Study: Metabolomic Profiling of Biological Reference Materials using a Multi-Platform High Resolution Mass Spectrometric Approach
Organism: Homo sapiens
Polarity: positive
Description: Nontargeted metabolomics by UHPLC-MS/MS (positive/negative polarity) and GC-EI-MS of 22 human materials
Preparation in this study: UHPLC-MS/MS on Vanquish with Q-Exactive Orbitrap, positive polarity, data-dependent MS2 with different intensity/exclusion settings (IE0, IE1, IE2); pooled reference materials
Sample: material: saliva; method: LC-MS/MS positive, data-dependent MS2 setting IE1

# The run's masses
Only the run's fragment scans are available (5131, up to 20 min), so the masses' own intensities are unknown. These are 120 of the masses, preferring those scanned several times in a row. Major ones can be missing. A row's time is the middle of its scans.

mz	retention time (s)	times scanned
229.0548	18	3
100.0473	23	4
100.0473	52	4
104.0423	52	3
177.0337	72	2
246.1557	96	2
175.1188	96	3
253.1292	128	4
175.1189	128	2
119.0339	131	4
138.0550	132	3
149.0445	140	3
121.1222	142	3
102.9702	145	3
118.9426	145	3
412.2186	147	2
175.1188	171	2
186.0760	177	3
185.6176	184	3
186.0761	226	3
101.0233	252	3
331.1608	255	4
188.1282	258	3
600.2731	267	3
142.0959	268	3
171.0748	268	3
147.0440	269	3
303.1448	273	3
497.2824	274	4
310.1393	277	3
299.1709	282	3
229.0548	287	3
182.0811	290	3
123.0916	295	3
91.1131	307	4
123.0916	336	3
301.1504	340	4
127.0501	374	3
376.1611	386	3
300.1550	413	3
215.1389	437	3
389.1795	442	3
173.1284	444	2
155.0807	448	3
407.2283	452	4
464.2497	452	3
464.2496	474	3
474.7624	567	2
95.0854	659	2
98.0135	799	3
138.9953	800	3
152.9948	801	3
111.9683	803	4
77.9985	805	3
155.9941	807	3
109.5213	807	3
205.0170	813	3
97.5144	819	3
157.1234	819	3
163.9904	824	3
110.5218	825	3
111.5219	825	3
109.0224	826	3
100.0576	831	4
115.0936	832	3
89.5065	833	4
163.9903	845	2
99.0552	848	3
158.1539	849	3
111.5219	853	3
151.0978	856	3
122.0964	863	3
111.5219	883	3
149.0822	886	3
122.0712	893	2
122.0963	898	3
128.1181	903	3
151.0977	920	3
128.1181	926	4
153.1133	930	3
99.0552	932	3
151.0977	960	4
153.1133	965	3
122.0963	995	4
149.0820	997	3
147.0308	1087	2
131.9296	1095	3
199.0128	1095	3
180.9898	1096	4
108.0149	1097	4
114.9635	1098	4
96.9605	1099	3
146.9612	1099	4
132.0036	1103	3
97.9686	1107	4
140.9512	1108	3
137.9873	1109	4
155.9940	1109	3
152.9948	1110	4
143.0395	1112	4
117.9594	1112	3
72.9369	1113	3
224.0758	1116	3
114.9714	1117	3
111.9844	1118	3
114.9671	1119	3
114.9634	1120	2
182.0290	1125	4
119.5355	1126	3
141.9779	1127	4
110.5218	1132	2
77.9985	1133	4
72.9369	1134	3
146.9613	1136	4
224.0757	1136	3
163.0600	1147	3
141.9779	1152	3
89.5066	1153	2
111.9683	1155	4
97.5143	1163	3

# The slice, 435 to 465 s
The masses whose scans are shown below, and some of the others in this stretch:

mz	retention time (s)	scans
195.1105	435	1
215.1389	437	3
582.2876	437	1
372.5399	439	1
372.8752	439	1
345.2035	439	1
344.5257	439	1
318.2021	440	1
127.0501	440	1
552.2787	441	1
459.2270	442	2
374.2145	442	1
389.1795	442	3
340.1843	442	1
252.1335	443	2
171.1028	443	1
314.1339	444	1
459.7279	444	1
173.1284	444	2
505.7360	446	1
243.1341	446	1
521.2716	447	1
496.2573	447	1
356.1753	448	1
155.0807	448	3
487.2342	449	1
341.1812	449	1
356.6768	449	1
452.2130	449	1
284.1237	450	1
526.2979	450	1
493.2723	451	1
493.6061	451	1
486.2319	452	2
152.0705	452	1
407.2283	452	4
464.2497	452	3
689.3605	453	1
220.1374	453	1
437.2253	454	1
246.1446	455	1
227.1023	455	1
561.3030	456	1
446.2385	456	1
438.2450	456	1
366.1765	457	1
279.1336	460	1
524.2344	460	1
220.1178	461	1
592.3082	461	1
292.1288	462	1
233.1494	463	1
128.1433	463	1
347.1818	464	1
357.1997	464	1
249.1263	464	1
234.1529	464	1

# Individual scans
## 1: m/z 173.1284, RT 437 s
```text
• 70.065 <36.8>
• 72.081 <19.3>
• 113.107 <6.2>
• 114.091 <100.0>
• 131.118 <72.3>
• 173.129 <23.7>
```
[M+H]+ of N-(4-acetamidobutyl)acetamide (C8H16N2O2); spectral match. C(C)(=O)NCCCCNC(C)=O.
Peak assignments:
173.129 precursor
131.118 C6H15N2O+ (loss of C2H2O)
114.091 C6H12NO+ from *CCCCNC(C)=O
113.107 C6H13N2+ (loss of C2H4O2)
72.081 C4H10N+
70.065 C4H8N+

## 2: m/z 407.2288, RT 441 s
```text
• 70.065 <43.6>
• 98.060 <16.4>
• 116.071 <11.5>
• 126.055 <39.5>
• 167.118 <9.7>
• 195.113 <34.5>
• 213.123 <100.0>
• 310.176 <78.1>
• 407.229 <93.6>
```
C20H31N4O5+; most likely C20H30N4O5 as [M+H]+. No structure assigned.
Peak assignments:
407.229 precursor
310.176 C15H24N3O4+ (loss of C5H7NO)
213.123 C10H17N2O3+
195.113 C10H15N2O2+
167.118 C9H15N2O+
126.055 C6H8NO2+
116.071 C5H10NO2+
98.060 C5H8NO+
70.065 C4H8N+
Possible structures for C20H30N4O5 [M+H]+ (probability):
O=C(O)C1CCCN1C(=O)C1CCCN1C(=O)C1CCCN1C(=O)C1CCCN1 (in silico), p=0.22
O=C(OC(=O)C1CCCN1C(=O)C1CCCN1)C1CCCN1C(=O)C1CCCN1, p=0.04
not listed, p=0.74

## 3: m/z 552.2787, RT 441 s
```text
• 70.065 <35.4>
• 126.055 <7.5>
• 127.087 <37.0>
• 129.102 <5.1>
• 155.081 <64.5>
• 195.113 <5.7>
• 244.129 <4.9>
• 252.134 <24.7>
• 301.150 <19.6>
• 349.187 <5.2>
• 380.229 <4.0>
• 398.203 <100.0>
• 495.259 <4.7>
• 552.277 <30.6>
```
C24H38N7O8+; most likely C24H37N7O8 as [M+H]+. No structure assigned.
Peak assignments:
552.277 precursor
398.203 C17H28N5O6+
301.150 C12H21N4O5+
252.134 C12H18N3O3+
244.129 C10H18N3O4+
195.113 C10H15N2O2+
155.081 C7H11N2O2+
129.102 C6H13N2O+
127.087 C6H11N2O+
126.055 C6H8NO2+
70.065 C4H8N+
Possible structures for C24H37N7O8 [M+H]+ (probability):
NCC(=O)N1CCCC1C(=O)N1CCCC1C(=O)N1CCCC1C(=O)NC(CCC(N)=O)C(=O)NCC(=O)O (in silico), p=0.22
not listed, p=0.78

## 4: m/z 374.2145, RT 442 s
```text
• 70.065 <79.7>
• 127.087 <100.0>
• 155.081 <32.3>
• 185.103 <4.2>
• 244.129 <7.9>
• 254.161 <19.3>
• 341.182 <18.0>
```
Low-mass fragments fit 155.081 C7H11N2O2+, 127.087 C6H11N2O+, 70.065 C4H8N+. Possible markers: 70.065 (proline immonium). Candidate ion formulas, none certain: C14H28N7O5+, score 0.10.

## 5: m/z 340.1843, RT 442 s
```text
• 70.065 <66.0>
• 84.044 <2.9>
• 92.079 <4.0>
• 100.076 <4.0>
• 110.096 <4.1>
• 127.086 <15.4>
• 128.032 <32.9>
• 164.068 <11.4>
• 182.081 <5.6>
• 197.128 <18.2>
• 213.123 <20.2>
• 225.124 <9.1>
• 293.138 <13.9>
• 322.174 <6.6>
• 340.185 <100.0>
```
C14H27N3NaO5+; most likely C14H27N3O5 as [M+Na]+. No structure assigned. Likely class: Polypeptides. Another ion of the same compound would help confirm this.
Peak assignments:
340.185 precursor
322.174 C14H25N3NaO4+ (loss of H2O)
225.124 C11H17N2O3+
213.123 C10H17N2O3+
197.128 C10H17N2O2+
182.081 C9H12NO3+
164.068 C7H11NNaO2+
128.032 C3H7NNaO3+
127.086 C6H11N2O+
110.096 C7H12N+
100.076 C5H10NO+
84.044 C4H6NO+
70.065 C4H8N+

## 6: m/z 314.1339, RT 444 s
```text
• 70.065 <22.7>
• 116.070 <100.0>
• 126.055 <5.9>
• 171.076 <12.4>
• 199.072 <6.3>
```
C13H20N3O6+; most likely C13H19N3O6 as [M+H]+. No structure assigned.
Peak assignments:
199.072 C8H11N2O4+
171.076 C7H11N2O3+
126.055 C6H8NO2+
116.070 C5H10NO2+
70.065 C4H8N+
Possible structures (probability):
O=C1CCC(C(=O)NC(CO)C(=O)N2CCCC2C(=O)O)N1 as [M+H]+ (in silico), p=0.19
Glu-Ser-Pro, NC(CCC(=O)O)C(=O)NC(CO)C(=O)N1CCCC1C(=O)O as [M+H-H2O]+, p=0.04
not listed, p=0.77

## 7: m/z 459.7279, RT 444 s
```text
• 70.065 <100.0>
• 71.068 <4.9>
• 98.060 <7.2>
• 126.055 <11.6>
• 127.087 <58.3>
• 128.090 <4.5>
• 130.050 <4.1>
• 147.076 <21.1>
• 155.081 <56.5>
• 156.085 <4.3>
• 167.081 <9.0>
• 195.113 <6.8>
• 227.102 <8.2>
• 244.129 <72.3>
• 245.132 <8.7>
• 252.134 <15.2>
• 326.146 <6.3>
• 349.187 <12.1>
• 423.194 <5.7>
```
Low-mass fragments fit 167.081 C8H11N2O2+, 155.081 C7H11N2O2+, 147.076 C5H11N2O3+, 127.087 C6H11N2O+, 126.055 C6H8NO2+, 98.060 C5H8NO+, 70.065 C4H8N+. Possible markers: 70.065 (proline immonium).

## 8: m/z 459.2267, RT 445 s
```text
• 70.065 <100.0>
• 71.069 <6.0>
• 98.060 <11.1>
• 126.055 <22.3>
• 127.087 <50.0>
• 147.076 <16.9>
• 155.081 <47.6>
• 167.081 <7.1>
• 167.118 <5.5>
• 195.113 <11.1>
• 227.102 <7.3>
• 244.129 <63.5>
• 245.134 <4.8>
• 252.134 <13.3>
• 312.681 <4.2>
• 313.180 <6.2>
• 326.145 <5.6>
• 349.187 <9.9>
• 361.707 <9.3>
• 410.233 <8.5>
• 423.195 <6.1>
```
Low-mass fragments fit 167.118 C9H15N2O+, 167.081 C8H11N2O2+, 155.081 C7H11N2O2+, 147.076 C5H11N2O3+, 127.087 C6H11N2O+, 126.055 C6H8NO2+, 98.060 C5H8NO+, 70.065 C4H8N+. Possible markers: 70.065 (proline immonium). Candidate ion formulas, none certain: C20H35N4O6S+, score 0.32.

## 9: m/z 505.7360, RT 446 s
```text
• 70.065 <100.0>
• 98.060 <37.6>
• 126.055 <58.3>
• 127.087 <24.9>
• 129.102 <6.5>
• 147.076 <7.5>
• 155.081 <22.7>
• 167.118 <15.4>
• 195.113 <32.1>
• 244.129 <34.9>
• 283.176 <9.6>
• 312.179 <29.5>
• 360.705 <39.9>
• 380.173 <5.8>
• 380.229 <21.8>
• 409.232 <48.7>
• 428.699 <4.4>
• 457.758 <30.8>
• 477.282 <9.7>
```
Low-mass fragments fit 167.118 C9H15N2O+, 155.081 C7H11N2O2+, 147.076 C5H11N2O3+, 129.102 C6H13N2O+, 127.087 C6H11N2O+, 126.055 C6H8NO2+, 98.060 C5H8NO+, 70.065 C4H8N+. Possible markers: 70.065 (proline immonium).

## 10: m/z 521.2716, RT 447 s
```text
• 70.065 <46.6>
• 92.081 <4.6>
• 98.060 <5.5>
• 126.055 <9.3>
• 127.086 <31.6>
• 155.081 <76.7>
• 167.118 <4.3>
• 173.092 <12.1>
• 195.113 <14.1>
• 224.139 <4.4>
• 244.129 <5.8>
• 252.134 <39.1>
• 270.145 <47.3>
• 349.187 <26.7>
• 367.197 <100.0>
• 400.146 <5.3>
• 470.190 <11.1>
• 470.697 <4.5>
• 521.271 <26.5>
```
C24H37N6O7+; most likely C24H36N6O7 as [M+H]+. No structure assigned.
Peak assignments:
521.271 precursor
367.197 C17H27N4O5+
349.187 C17H25N4O4+
270.145 C12H20N3O4+
252.134 C12H18N3O3+
244.129 C10H18N3O4+
224.139 C11H18N3O2+
195.113 C10H15N2O2+
173.092 C7H13N2O3+
167.118 C9H15N2O+
155.081 C7H11N2O2+
127.086 C6H11N2O+
126.055 C6H8NO2+
98.060 C5H8NO+
70.065 C4H8N+
Possible structures for C24H36N6O7 [M+H]+ (probability):
NCC(=O)N1CCCC1C(=O)N1CCCC1C(=O)N1CCCC1C(=O)N1CCCC1C(=O)NCC(=O)O (in silico), p=0.19
O=C(NCC(=O)N1CCCC1C(=O)N1CCCC1C(=O)NCC(=O)N1CCCC1C(=O)O)C1CCCN1, p=0.11
not listed, p=0.70

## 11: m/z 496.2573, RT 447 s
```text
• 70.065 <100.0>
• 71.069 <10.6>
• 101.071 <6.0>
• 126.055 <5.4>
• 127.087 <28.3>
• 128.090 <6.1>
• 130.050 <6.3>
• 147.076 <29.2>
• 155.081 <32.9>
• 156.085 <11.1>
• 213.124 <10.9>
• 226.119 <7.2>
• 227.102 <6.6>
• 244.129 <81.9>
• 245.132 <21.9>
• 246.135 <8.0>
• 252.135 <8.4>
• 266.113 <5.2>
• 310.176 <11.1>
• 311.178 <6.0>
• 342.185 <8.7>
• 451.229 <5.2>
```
Low-mass fragments fit 155.081 C7H11N2O2+, 147.076 C5H11N2O3+, 130.050 C5H8NO3+, 127.087 C6H11N2O+, 126.055 C6H8NO2+, 101.071 C4H9N2O+, 70.065 C4H8N+. Possible markers: 70.065 (proline immonium).

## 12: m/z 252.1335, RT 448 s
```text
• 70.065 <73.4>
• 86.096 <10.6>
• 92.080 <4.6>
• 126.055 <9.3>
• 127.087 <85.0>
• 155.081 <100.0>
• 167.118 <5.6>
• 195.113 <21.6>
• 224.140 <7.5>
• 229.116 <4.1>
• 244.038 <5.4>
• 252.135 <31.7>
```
Tentative composition C12H18N3O3+.
Peak assignments:
252.135 precursor
224.140 C11H18N3O2+ (loss of CO)
195.113 C10H15N2O2+ (loss of C2H3NO)
167.118 C9H15N2O+ (loss of C3H3NO2)
155.081 C7H11N2O2+ (loss of C5H7NO)
127.087 C6H11N2O+
126.055 C6H8NO2+
86.096 C5H12N+
70.065 C4H8N+

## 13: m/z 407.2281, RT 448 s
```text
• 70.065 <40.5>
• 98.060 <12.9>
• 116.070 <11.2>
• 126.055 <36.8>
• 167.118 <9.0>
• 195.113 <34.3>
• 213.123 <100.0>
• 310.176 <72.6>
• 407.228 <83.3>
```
C20H31N4O5+; most likely C20H30N4O5 as [M+H]+. No structure assigned.
Peak assignments:
407.228 precursor
310.176 C15H24N3O4+ (loss of C5H7NO)
213.123 C10H17N2O3+
195.113 C10H15N2O2+
167.118 C9H15N2O+
126.055 C6H8NO2+
116.070 C5H10NO2+
98.060 C5H8NO+
70.065 C4H8N+
Possible structures for C20H30N4O5 [M+H]+ (probability):
O=C(O)C1CCCN1C(=O)C1CCCN1C(=O)C1CCCN1C(=O)C1CCCN1 (in silico), p=0.22
O=C(OC(=O)C1CCCN1C(=O)C1CCCN1)C1CCCN1C(=O)C1CCCN1, p=0.04
not listed, p=0.74

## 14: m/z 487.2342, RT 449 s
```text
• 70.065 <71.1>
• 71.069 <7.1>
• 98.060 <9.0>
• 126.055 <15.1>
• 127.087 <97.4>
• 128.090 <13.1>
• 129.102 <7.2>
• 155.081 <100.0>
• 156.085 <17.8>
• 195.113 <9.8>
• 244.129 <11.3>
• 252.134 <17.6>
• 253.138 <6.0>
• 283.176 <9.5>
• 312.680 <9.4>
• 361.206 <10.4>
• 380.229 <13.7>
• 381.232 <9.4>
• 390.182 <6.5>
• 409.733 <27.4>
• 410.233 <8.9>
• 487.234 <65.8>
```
Low-mass fragments fit 155.081 C7H11N2O2+, 129.102 C6H13N2O+, 127.087 C6H11N2O+, 126.055 C6H8NO2+, 98.060 C5H8NO+, 70.065 C4H8N+. Possible markers: 70.065 (proline immonium).

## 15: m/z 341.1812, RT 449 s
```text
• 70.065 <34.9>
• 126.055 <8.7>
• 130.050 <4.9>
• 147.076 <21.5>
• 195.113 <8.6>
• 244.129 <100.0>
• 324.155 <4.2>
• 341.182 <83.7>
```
Composition C15H25N4O5+; not identified further. Likely class: Polypeptides.
Peak assignments:
341.182 precursor
324.155 C15H22N3O5+ (loss of NH3)
244.129 C10H18N3O4+ (loss of C5H7NO)
195.113 C10H15N2O2+
147.076 C5H11N2O3+
130.050 C5H8NO3+
126.055 C6H8NO2+
70.065 C4H8N+

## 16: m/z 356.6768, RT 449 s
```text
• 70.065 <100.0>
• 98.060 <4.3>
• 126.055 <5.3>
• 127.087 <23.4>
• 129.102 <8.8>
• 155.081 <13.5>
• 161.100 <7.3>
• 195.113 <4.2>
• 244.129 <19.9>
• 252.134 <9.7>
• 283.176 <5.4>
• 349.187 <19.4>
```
Low-mass fragments fit 155.081 C7H11N2O2+, 129.102 C6H13N2O+, 127.087 C6H11N2O+, 126.055 C6H8NO2+, 70.065 C4H8N+. Possible markers: 70.065 (proline immonium).

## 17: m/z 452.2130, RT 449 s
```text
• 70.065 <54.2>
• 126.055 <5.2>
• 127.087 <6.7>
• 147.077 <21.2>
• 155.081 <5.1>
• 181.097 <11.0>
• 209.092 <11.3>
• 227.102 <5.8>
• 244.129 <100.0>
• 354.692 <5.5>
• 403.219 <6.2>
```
C20H30N5O7+; most likely C20H29N5O7 as [M+H]+. No structure assigned. Likely class: Polypeptides.
Peak assignments:
244.129 C10H18N3O4+
227.102 C10H15N2O4+
209.092 C10H13N2O3+
181.097 C9H13N2O2+
155.081 C7H11N2O2+
147.077 C5H11N2O3+
127.087 C6H11N2O+
126.055 C6H8NO2+
70.065 C4H8N+
Possible structures for C20H29N5O7 [M+H]+ (probability):
NC(=O)CCC(NC(=O)C1CCCN1C(=O)C1CCCN1C(=O)C1CCC(=O)N1)C(=O)O (in silico), p=0.19
not listed, p=0.81

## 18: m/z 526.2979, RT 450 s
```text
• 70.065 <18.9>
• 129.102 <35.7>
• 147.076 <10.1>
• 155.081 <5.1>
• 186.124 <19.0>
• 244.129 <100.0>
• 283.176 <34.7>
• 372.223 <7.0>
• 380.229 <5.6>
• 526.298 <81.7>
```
C23H40N7O7+; most likely C23H39N7O7 as [M+H]+. No structure assigned.
Peak assignments:
526.298 precursor
380.229 C18H30N5O4+
372.223 C16H30N5O5+
283.176 C13H23N4O3+
244.129 C10H18N3O4+
186.124 C8H16N3O2+
155.081 C7H11N2O2+
147.076 C5H11N2O3+
129.102 C6H13N2O+
70.065 C4H8N+
Possible structures for C23H39N7O7 [M+H]+ (probability):
NCCCCC(NC(=O)CNC(=O)C1CCCN1)C(=O)N1CCCC1C(=O)NC(CCC(N)=O)C(=O)O (in silico), p=0.17
NCCCCC(NC(=O)C1CCCN1C(=O)CN)C(=O)N1CCCC1C(=O)NC(CCC(N)=O)C(=O)O (in silico), p=0.03
not listed, p=0.80

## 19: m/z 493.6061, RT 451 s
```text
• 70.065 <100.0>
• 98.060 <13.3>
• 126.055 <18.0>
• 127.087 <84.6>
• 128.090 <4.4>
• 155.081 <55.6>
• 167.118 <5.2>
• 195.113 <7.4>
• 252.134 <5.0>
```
Low-mass fragments fit 167.118 C9H15N2O+, 155.081 C7H11N2O2+, 127.087 C6H11N2O+, 126.055 C6H8NO2+, 98.060 C5H8NO+, 70.065 C4H8N+. Possible markers: 70.065 (proline immonium).

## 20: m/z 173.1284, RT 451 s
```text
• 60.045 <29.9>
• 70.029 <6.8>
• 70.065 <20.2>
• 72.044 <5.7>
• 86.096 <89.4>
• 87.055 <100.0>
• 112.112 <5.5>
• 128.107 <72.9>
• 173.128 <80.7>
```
Composition C8H17N2O2+; not identified further.
Peak assignments:
173.128 precursor
128.107 C7H14NO+ (loss of CH3NO)
112.112 C7H14N+ (loss of CH3NO2)
87.055 C3H7N2O+ (loss of C5H10O)
86.096 C5H12N+ (loss of C3H5NO2)
72.044 C3H6NO+
70.065 C4H8N+
70.029 C3H4NO+
60.045 C2H6NO+

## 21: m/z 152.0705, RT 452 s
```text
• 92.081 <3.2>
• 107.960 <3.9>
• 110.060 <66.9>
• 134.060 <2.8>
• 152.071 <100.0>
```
Composition C8H10NO2+; not identified further.
Peak assignments:
152.071 precursor
134.060 C8H8NO+ (loss of H2O)
110.060 C6H8NO+ (loss of C2H2O)

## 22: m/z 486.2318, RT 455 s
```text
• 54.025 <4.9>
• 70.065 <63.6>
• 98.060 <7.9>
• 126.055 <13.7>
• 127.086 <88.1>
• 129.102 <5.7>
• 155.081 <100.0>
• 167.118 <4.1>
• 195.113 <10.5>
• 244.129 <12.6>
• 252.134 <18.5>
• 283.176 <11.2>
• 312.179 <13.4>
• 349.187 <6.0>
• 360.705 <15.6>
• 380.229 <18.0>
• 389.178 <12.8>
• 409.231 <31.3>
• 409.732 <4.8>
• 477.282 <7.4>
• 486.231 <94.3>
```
[M+Na]+ of C22H33N5O6; a weak lead is NCC(=O)N1CCCC1C(=O)N1CCCC1C(=O)N1CCCC1C(=O)N1CCCC1C(=O)O or something close to it. Another ion of the same compound would help confirm this.
Peak assignments:
486.231 precursor
409.231 C19H31N5O5+•
389.178 C17H26N4NaO5+ (loss of C5H7NO)
380.229 C18H30N5O4+
349.187 C17H25N4O4+
283.176 C13H23N4O3+
252.134 C12H18N3O3+
244.129 C10H18N3O4+
195.113 C10H15N2O2+
167.118 C9H15N2O+
155.081 C7H11N2O2+
129.102 C6H13N2O+
127.086 C6H11N2O+
126.055 C6H8NO2+
98.060 C5H8NO+
70.065 C4H8N+

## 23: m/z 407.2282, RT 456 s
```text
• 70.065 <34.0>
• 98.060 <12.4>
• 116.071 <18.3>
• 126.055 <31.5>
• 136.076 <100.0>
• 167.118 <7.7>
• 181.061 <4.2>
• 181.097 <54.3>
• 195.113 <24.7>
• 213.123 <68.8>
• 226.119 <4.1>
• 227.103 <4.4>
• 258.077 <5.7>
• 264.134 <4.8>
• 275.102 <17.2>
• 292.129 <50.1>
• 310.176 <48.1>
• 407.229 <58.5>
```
C20H31N4O5+; most likely C20H30N4O5 as [M+H]+. No structure assigned.
Peak assignments:
407.229 precursor
310.176 C15H24N3O4+ (loss of C5H7NO)
292.129 C14H18N3O4+
275.102 C14H15N2O4+
264.134 C13H18N3O3+
227.103 C10H15N2O4+
226.119 C10H16N3O3+
213.123 C10H17N2O3+
195.113 C10H15N2O2+
181.097 C9H13N2O2+
181.061 C8H9N2O3+
167.118 C9H15N2O+
136.076 C8H10NO+
126.055 C6H8NO2+
116.071 C5H10NO2+
98.060 C5H8NO+
70.065 C4H8N+
Possible structures for C20H30N4O5 [M+H]+ (probability):
O=C(O)C1CCCN1C(=O)C1CCCN1C(=O)C1CCCN1C(=O)C1CCCN1 (in silico), p=0.19
O=C(OC(=O)C1CCCN1C(=O)C1CCCN1)C1CCCN1C(=O)C1CCCN1, p=0.06
not listed, p=0.75

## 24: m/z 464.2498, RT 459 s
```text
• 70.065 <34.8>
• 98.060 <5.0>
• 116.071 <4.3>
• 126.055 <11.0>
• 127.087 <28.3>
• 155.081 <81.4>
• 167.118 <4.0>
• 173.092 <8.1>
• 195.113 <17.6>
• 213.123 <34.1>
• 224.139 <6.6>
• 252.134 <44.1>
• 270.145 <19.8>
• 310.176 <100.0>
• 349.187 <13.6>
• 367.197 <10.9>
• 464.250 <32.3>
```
Elutes with scan 22, and together they fit one molecule, C22H33N5O6, as [M+Na]+ there and [M+H]+ here. Likely NCC(=O)N1CCCC1C(=O)N1CCCC1C(=O)N1CCCC1C(=O)N1CCCC1C(=O)O or a close isomer (C22H33N5O6, [M+H]+).
Peak assignments:
464.250 precursor
367.197 C17H27N4O5+ (loss of C5H7NO)
349.187 C17H25N4O4+
310.176 C15H24N3O4+
270.145 C12H20N3O4+
252.134 C12H18N3O3+
224.139 C11H18N3O2+
213.123 C10H17N2O3+
195.113 C10H15N2O2+
173.092 C7H13N2O3+
167.118 C9H15N2O+
155.081 C7H11N2O2+
127.087 C6H11N2O+
126.055 C6H8NO2+
116.071 C5H10NO2+
98.060 C5H8NO+
70.065 C4H8N+

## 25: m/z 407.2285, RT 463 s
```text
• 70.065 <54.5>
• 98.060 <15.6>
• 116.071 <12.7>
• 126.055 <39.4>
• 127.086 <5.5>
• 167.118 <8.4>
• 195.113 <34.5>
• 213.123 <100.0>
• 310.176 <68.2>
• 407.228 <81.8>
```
C20H31N4O5+; most likely C20H30N4O5 as [M+H]+. No structure assigned.
Peak assignments:
407.228 precursor
310.176 C15H24N3O4+ (loss of C5H7NO)
213.123 C10H17N2O3+
195.113 C10H15N2O2+
167.118 C9H15N2O+
127.086 C6H11N2O+
126.055 C6H8NO2+
116.071 C5H10NO2+
98.060 C5H8NO+
70.065 C4H8N+
Possible structures for C20H30N4O5 [M+H]+ (probability):
O=C(O)C1CCCN1C(=O)C1CCCN1C(=O)C1CCCN1C(=O)C1CCCN1 (in silico), p=0.22
O=C(OC(=O)C1CCCN1C(=O)C1CCCN1)C1CCCN1C(=O)C1CCCN1, p=0.04
not listed, p=0.74

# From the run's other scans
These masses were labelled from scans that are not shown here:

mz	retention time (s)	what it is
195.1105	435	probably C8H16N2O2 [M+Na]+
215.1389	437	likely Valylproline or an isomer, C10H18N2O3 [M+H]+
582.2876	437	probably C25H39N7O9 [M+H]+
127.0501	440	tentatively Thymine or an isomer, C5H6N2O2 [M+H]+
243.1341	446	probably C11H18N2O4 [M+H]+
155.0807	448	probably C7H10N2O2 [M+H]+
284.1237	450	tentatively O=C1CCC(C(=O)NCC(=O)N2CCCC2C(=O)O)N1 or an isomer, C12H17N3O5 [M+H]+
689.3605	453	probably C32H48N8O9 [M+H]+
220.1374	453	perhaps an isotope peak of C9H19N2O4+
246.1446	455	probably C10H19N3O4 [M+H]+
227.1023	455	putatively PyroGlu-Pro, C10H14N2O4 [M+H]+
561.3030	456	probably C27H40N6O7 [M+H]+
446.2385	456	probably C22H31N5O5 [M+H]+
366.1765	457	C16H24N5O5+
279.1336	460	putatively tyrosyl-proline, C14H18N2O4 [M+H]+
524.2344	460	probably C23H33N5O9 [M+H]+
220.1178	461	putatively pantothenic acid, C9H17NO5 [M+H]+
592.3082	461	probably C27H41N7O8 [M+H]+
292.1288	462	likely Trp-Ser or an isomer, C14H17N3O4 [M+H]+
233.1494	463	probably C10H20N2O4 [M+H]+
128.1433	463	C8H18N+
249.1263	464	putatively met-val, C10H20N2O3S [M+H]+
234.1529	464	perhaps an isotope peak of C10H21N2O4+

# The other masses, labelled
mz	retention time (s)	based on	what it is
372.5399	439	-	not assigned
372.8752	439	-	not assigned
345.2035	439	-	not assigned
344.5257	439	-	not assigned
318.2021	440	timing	probably [M+H]+ of the molecule that gives 340.1843 (C14H27N3O5)
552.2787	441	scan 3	probably C24H37N7O8 [M+H]+
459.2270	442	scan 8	not assigned
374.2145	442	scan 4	not assigned
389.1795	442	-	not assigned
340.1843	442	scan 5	probably C14H27N3O5 [M+Na]+
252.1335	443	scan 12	tentatively C12H18N3O3+
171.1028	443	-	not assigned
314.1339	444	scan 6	probably C13H19N3O6 [M+H]+
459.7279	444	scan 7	not assigned
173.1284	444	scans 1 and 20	putatively N-(4-acetamidobutyl)acetamide, C8H16N2O2 [M+H]+
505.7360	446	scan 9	not assigned
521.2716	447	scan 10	probably C24H36N6O7 [M+H]+
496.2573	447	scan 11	not assigned
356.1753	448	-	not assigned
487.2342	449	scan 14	not assigned
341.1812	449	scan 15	C15H25N4O5+
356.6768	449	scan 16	not assigned
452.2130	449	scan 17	probably C20H29N5O7 [M+H]+
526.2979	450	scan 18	probably C23H39N7O7 [M+H]+
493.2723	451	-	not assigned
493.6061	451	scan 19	not assigned
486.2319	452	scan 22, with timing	probably [M+Na]+ of the molecule that gives 464.2497 (C22H33N5O6)
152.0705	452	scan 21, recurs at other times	C8H10NO2+ (perhaps background, or a peak's tail)
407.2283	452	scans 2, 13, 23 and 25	probably C20H30N4O5 [M+H]+
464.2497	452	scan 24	likely NCC(=O)N1CCCC1C(=O)N1CCCC1C(=O)N1CCCC1C(=O)N1CCCC1C(=O)O or an isomer, C22H33N5O6 [M+H]+
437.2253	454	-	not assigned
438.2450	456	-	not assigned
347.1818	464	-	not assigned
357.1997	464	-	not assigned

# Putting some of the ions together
- At 442 s, 2 masses probably come from one molecule, C14H27N3O5: 340.1843 [M+Na]+ and 318.2021 [M+H]+.
- At 452 s, 2 masses probably come from one molecule, likely NCC(=O)N1CCCC1C(=O)N1CCCC1C(=O)N1CCCC1C(=O)N1CCCC1C(=O)O or an isomer (C22H33N5O6): 464.2497 [M+H]+ and 486.2319 [M+Na]+.